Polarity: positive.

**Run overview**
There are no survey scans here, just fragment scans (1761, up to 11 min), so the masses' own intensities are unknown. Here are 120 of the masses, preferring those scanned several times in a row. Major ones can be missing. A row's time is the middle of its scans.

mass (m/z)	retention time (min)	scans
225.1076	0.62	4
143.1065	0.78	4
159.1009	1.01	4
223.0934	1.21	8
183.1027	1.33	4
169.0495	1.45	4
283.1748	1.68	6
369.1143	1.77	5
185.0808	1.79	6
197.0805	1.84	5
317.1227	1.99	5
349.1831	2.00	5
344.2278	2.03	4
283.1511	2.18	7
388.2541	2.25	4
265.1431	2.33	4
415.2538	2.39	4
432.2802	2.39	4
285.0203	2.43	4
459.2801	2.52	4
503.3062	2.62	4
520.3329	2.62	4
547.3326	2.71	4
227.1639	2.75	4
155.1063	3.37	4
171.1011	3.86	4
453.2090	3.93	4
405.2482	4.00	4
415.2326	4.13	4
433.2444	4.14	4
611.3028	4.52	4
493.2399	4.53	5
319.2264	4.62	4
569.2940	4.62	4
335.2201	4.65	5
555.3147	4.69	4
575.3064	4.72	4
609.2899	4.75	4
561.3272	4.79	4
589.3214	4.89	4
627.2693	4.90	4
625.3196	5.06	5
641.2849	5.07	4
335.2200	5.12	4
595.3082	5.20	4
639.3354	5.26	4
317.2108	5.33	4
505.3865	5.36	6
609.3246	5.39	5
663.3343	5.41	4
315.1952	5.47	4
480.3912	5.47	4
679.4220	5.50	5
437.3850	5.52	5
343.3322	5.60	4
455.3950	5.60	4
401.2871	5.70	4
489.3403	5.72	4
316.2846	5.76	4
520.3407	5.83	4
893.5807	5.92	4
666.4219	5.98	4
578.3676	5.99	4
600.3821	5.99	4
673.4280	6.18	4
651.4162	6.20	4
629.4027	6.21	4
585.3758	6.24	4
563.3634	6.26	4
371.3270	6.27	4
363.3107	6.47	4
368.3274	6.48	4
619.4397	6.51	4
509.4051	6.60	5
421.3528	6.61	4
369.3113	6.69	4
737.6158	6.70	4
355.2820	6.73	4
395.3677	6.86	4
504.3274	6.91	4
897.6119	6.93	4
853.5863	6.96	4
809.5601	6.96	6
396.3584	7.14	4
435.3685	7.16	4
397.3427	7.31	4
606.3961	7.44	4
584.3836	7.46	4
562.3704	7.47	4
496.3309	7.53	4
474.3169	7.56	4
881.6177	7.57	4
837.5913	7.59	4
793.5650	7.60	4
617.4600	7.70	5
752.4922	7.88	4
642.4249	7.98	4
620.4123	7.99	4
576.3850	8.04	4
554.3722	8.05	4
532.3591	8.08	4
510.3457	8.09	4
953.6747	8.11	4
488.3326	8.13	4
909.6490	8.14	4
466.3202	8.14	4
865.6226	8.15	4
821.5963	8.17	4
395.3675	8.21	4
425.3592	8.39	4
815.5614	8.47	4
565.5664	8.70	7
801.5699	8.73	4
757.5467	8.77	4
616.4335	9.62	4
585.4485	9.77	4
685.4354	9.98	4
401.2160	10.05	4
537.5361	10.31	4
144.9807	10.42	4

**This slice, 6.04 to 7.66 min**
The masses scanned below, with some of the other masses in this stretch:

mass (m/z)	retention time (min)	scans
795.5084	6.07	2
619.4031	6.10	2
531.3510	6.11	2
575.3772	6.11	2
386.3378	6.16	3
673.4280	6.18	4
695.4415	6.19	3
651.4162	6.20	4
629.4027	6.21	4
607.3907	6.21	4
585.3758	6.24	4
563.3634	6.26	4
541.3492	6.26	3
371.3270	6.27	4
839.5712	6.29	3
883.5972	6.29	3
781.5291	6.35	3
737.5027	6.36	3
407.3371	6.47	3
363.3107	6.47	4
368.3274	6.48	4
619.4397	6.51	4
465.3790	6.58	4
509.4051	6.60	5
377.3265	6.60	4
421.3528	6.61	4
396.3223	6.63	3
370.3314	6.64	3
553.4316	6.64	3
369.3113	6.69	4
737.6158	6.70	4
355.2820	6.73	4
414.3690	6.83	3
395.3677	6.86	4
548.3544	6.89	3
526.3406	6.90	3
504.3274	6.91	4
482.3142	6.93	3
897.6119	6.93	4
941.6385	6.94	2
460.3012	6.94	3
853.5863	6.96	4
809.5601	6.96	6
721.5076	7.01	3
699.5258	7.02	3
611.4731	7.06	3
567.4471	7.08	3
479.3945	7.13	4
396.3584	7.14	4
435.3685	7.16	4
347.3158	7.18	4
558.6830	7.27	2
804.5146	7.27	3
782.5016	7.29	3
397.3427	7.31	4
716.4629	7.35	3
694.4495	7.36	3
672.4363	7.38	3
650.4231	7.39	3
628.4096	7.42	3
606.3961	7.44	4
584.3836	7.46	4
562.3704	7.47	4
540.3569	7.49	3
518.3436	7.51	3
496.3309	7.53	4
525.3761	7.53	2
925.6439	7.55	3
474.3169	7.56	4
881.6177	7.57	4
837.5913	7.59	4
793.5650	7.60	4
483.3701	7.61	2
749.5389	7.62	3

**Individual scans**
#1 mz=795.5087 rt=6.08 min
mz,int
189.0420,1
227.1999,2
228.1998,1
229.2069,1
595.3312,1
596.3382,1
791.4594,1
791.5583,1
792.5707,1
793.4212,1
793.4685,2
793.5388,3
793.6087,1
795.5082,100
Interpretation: Composition C38H76NaO15+; not identified further. Another ion of the same compound would help confirm this.

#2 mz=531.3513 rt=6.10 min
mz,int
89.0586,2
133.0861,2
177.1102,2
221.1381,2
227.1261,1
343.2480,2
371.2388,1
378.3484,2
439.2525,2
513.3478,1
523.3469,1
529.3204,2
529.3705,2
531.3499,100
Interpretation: Tentative composition C26H52NaO9+. Another ion of the same compound would help confirm this.

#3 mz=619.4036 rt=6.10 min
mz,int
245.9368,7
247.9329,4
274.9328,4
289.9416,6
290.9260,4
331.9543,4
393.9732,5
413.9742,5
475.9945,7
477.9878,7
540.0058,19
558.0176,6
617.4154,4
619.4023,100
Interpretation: Tentative composition C30H60NaO11+. This scan alone may not settle the call.

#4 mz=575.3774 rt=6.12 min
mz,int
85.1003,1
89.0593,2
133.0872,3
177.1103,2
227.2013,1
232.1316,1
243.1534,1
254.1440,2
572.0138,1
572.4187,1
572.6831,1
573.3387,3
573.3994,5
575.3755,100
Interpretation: Tentative composition C28H56NaO10+. This scan alone may not settle the call.

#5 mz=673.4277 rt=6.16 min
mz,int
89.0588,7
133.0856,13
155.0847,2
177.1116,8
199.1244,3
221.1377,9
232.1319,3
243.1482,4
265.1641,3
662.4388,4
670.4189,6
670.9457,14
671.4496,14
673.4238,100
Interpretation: Fragments with one fitting formula: 155.0847 C12H11+, 133.0856 C6H13O3+, 89.0588 C4H9O2+. Possible markers: 133.0856 (polyethylene glycol unit), 89.0588 (polyethylene glycol unit).

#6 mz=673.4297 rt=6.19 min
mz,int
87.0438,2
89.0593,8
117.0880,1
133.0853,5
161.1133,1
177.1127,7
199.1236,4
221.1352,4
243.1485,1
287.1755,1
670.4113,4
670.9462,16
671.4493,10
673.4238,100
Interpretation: Fragments with one fitting formula: 89.0593 C4H9O2+, 87.0438 C4H7O2+. Possible markers: 89.0593 (polyethylene glycol unit).

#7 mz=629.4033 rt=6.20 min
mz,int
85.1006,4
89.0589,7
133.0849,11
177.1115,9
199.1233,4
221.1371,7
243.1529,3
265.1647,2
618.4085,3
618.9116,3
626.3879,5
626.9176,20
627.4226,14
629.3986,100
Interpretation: Fragments with one fitting formula: 89.0589 C4H9O2+, 85.1006 C6H13+. Possible markers: 89.0589 (polyethylene glycol unit).

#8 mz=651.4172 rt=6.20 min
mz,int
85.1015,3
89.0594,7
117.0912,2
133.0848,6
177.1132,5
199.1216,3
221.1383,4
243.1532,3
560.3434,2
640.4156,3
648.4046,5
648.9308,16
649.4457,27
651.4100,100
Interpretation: Fragments with one fitting formula: 117.0912 C6H13O2+, 89.0594 C4H9O2+, 85.1015 C6H13+. Possible markers: 89.0594 (polyethylene glycol unit).

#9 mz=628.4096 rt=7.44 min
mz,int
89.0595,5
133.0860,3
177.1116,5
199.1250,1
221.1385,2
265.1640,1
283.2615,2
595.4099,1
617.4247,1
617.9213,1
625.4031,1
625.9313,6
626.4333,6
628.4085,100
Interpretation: Tentative composition C30H62NO10S+. This scan alone may not settle the call.

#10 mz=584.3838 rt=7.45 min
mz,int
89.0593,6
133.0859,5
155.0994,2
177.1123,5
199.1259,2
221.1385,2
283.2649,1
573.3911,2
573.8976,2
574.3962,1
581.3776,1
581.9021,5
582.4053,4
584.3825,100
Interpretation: Fragments with one fitting formula: 133.0859 C6H13O3+, 89.0593 C4H9O2+. Possible markers: 133.0859 (polyethylene glycol unit), 89.0593 (polyethylene glycol unit).

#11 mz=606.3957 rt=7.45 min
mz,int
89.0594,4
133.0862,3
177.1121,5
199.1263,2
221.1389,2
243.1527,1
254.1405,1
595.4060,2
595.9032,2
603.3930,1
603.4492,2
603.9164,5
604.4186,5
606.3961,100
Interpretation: Fragments with one fitting formula: 133.0862 C6H13O3+, 89.0594 C4H9O2+. Possible markers: 133.0862 (polyethylene glycol unit), 89.0594 (polyethylene glycol unit).

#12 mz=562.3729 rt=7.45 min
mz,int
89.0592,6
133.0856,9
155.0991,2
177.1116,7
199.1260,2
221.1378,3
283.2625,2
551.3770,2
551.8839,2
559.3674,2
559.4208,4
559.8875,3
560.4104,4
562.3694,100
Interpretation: Fragments with one fitting formula: 133.0856 C6H13O3+, 89.0592 C4H9O2+. Possible markers: 133.0856 (polyethylene glycol unit), 89.0592 (polyethylene glycol unit).

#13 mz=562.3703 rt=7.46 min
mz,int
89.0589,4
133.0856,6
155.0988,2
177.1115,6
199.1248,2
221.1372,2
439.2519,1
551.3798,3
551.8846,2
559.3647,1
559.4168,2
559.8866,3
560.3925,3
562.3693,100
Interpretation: Fragments with one fitting formula: 133.0856 C6H13O3+, 89.0589 C4H9O2+. Possible markers: 133.0856 (polyethylene glycol unit), 89.0589 (polyethylene glycol unit).

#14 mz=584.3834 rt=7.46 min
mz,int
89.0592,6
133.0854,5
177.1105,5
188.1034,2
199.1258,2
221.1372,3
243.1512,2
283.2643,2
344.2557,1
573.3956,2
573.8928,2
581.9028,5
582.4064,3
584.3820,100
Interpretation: Fragments with one fitting formula: 89.0592 C4H9O2+. Possible markers: 89.0592 (polyethylene glycol unit).

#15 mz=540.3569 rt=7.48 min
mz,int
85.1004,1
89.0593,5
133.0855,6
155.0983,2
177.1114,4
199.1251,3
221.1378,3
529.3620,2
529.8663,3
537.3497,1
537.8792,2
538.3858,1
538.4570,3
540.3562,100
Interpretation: Fragments with one fitting formula: 89.0593 C4H9O2+, 85.1004 C6H13+. Possible markers: 89.0593 (polyethylene glycol unit).

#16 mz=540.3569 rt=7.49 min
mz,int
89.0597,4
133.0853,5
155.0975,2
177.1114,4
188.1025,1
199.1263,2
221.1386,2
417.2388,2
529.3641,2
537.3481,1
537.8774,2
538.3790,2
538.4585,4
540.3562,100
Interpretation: Fragments with one fitting formula: 89.0597 C4H9O2+. Possible markers: 89.0597 (polyethylene glycol unit).

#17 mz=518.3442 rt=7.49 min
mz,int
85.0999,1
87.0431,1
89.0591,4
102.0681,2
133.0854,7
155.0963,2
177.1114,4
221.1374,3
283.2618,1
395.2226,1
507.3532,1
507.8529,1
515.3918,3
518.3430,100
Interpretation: Fragments with one fitting formula: 89.0591 C4H9O2+. Possible markers: 89.0591 (polyethylene glycol unit).

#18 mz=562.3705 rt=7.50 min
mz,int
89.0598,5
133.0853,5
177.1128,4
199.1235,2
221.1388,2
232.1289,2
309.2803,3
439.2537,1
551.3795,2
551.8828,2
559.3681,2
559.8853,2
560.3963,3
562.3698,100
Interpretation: Fragments with one fitting formula: 89.0598 C4H9O2+. Possible markers: 89.0598 (polyethylene glycol unit).

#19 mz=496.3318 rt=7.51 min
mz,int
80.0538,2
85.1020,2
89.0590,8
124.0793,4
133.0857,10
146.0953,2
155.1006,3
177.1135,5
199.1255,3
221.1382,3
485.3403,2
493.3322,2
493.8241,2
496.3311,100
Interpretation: Fragments with one fitting formula: 133.0857 C6H13O3+, 89.0590 C4H9O2+. Possible markers: 133.0857 (polyethylene glycol unit), 89.0590 (polyethylene glycol unit).

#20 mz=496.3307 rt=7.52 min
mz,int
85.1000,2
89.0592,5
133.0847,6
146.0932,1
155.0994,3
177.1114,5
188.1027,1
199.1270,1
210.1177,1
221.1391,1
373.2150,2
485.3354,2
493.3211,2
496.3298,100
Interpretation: Fragments with one fitting formula: 89.0592 C4H9O2+. Possible markers: 89.0592 (polyethylene glycol unit).

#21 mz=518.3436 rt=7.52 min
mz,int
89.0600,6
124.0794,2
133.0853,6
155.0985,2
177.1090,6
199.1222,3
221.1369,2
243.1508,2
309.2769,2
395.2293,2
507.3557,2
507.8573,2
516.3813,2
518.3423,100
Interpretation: Fragments with one fitting formula: 89.0600 C4H9O2+. Possible markers: 89.0600 (polyethylene glycol unit).

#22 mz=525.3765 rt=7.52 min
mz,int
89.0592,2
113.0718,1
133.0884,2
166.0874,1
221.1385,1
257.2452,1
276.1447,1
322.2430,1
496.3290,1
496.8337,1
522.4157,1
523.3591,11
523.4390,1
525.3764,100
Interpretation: Tentative composition C28H54NaO7+. This scan alone may not settle the call.

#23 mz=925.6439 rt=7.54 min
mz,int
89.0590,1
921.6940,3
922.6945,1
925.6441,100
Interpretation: Tentative composition C46H94NaO16+. Another ion of the same compound would help confirm this.

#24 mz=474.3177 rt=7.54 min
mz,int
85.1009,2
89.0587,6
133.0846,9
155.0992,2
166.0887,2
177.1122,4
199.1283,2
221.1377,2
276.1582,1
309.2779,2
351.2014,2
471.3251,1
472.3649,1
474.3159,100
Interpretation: Fragments with one fitting formula: 85.1009 C6H13+.

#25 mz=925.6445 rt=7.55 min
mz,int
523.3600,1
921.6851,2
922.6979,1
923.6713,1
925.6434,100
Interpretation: Tentative composition C46H94NaO16+. Another ion of the same compound would help confirm this.

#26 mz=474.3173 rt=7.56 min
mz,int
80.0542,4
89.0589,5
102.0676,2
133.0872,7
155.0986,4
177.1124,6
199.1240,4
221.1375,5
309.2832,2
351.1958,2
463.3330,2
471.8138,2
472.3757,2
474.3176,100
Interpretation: Fragments with one fitting formula: 89.0589 C4H9O2+. Possible markers: 89.0589 (polyethylene glycol unit).

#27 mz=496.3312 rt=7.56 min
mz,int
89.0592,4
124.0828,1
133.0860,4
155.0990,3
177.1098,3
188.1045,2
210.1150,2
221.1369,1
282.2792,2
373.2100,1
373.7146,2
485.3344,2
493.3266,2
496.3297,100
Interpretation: Fragments with one fitting formula: 133.0860 C6H13O3+, 89.0592 C4H9O2+. Possible markers: 133.0860 (polyethylene glycol unit), 89.0592 (polyethylene glycol unit).

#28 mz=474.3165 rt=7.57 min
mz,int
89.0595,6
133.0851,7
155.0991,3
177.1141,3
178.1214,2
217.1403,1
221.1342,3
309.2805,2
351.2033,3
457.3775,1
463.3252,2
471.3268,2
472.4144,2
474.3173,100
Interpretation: Fragments with one fitting formula: 89.0595 C4H9O2+. Possible markers: 89.0595 (polyethylene glycol unit).

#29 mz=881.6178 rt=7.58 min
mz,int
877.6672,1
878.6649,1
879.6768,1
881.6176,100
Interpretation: Tentative composition C44H90NaO15+. Another ion of the same compound would help confirm this.

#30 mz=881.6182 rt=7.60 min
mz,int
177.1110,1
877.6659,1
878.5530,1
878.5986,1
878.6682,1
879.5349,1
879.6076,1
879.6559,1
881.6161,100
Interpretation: Tentative composition C44H90NaO15+. Another ion of the same compound would help confirm this.

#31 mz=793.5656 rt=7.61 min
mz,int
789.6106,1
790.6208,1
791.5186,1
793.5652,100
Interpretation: Tentative composition C40H82NaO13+. Another ion of the same compound would help confirm this.

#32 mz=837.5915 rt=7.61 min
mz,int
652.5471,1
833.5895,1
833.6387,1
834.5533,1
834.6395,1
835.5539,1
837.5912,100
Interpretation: Tentative composition C42H86NaO14+. Another ion of the same compound would help confirm this.

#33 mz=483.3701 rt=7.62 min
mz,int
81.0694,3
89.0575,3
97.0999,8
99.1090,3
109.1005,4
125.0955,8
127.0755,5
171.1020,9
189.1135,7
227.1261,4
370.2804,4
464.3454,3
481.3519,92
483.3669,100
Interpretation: Tentative composition C28H51O6+. This scan alone may not settle the call.

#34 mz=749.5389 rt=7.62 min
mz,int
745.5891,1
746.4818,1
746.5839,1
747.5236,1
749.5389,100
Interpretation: Tentative composition C38H78NaO12+. Another ion of the same compound would help confirm this.

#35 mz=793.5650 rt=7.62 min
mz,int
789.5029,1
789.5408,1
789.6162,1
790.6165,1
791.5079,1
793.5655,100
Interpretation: Tentative composition C40H82NaO13+. Another ion of the same compound would help confirm this.

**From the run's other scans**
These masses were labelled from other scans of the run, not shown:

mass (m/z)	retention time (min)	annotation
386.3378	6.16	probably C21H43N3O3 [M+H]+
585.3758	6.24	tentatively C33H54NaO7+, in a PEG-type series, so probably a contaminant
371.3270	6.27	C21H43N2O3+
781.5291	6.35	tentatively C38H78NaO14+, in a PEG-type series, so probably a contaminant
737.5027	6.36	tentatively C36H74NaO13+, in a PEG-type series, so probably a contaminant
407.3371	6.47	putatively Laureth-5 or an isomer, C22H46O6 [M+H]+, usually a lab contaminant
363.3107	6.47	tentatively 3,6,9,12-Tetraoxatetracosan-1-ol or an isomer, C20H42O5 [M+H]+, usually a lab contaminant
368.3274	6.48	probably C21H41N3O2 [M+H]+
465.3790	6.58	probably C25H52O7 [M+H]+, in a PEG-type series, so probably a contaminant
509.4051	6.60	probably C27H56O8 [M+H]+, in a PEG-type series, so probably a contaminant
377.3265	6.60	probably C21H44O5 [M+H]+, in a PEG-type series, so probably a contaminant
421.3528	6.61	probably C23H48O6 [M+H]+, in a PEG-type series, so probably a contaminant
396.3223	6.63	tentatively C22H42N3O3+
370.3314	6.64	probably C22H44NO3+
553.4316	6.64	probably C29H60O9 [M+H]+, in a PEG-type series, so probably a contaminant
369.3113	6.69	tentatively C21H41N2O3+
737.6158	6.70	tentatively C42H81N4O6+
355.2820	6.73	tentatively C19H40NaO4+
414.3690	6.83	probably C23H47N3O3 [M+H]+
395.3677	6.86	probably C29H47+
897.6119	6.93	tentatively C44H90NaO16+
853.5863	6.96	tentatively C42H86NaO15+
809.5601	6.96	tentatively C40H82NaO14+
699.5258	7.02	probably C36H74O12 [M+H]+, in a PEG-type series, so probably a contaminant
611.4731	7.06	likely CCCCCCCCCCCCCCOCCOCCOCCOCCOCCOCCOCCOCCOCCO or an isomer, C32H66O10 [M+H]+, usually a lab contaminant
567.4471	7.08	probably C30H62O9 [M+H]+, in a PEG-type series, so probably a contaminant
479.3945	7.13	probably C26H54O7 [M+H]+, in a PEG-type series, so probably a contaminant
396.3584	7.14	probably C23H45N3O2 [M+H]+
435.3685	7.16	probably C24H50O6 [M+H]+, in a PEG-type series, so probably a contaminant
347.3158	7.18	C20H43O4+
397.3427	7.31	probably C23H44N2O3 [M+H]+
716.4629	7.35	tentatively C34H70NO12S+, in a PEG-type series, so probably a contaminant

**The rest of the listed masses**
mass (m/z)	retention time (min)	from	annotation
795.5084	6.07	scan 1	probably C38H76NaO15+, in a PEG-type series, so probably a contaminant
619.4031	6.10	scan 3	tentatively C30H60NaO11+, in a PEG-type series, so probably a contaminant
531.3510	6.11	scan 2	tentatively C26H52NaO9+, in a PEG-type series, so probably a contaminant
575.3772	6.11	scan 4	tentatively C28H56NaO10+, in a PEG-type series, so probably a contaminant
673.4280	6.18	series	probably an ethoxylated polymer, one of a series 44.026 Da apart in neutral mass
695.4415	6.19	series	probably an ethoxylated polymer, one of a series 44.026 Da apart in neutral mass
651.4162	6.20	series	probably an ethoxylated polymer, one of a series 44.026 Da apart in neutral mass
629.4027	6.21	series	probably an ethoxylated polymer, one of a series 44.026 Da apart in neutral mass
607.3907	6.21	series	probably an ethoxylated polymer, one of a series 44.026 Da apart in neutral mass
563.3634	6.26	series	probably an ethoxylated polymer, one of a series 44.026 Da apart in neutral mass
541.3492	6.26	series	probably an ethoxylated polymer, one of a series 44.026 Da apart in neutral mass
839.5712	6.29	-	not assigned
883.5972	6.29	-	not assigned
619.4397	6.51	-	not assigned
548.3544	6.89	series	probably an ethoxylated polymer, one of a series 44.026 Da apart in neutral mass
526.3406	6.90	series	probably an ethoxylated polymer, one of a series 44.026 Da apart in neutral mass
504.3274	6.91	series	probably an ethoxylated polymer, one of a series 44.026 Da apart in neutral mass
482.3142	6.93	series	probably an ethoxylated polymer, one of a series 44.026 Da apart in neutral mass
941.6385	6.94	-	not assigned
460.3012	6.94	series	probably an ethoxylated polymer, one of a series 44.026 Da apart in neutral mass
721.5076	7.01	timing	probably [M+Na]+ of the molecule that gives 699.5258 (C36H74O12), in a PEG-type series, so probably a contaminant
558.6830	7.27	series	probably an ethoxylated polymer, one of a series 44.026 Da apart in neutral mass
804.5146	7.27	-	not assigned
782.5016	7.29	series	probably an ethoxylated polymer, one of a series 44.026 Da apart in neutral mass
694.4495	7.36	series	probably an ethoxylated polymer, one of a series 44.026 Da apart in neutral mass
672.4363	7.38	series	probably an ethoxylated polymer, one of a series 44.026 Da apart in neutral mass
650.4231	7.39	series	probably an ethoxylated polymer, one of a series 44.026 Da apart in neutral mass
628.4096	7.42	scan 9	tentatively C30H62NO10S+, in a PEG-type series, so probably a contaminant
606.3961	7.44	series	probably an ethoxylated polymer, one of a series 44.026 Da apart in neutral mass
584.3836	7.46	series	probably an ethoxylated polymer, one of a series 44.026 Da apart in neutral mass
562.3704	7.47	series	probably an ethoxylated polymer, one of a series 44.026 Da apart in neutral mass
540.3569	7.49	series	probably an ethoxylated polymer, one of a series 44.026 Da apart in neutral mass
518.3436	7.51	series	probably an ethoxylated polymer, one of a series 44.026 Da apart in neutral mass
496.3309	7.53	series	probably an ethoxylated polymer, one of a series 44.026 Da apart in neutral mass
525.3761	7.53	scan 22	tentatively C28H54NaO7+
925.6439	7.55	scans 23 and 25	tentatively C46H94NaO16+
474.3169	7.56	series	probably an ethoxylated polymer, one of a series 44.026 Da apart in neutral mass
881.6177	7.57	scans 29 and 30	tentatively C44H90NaO15+
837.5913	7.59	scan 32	tentatively C42H86NaO14+
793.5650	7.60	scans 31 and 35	tentatively C40H82NaO13+
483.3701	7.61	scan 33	tentatively C28H51O6+
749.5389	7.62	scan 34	tentatively C38H78NaO12+

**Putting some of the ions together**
- At 7.02 min, 2 masses probably come from one molecule, C36H74O12, in a PEG-type series, so probably a contaminant: 699.5258 [M+H]+ and 721.5076 [M+Na]+.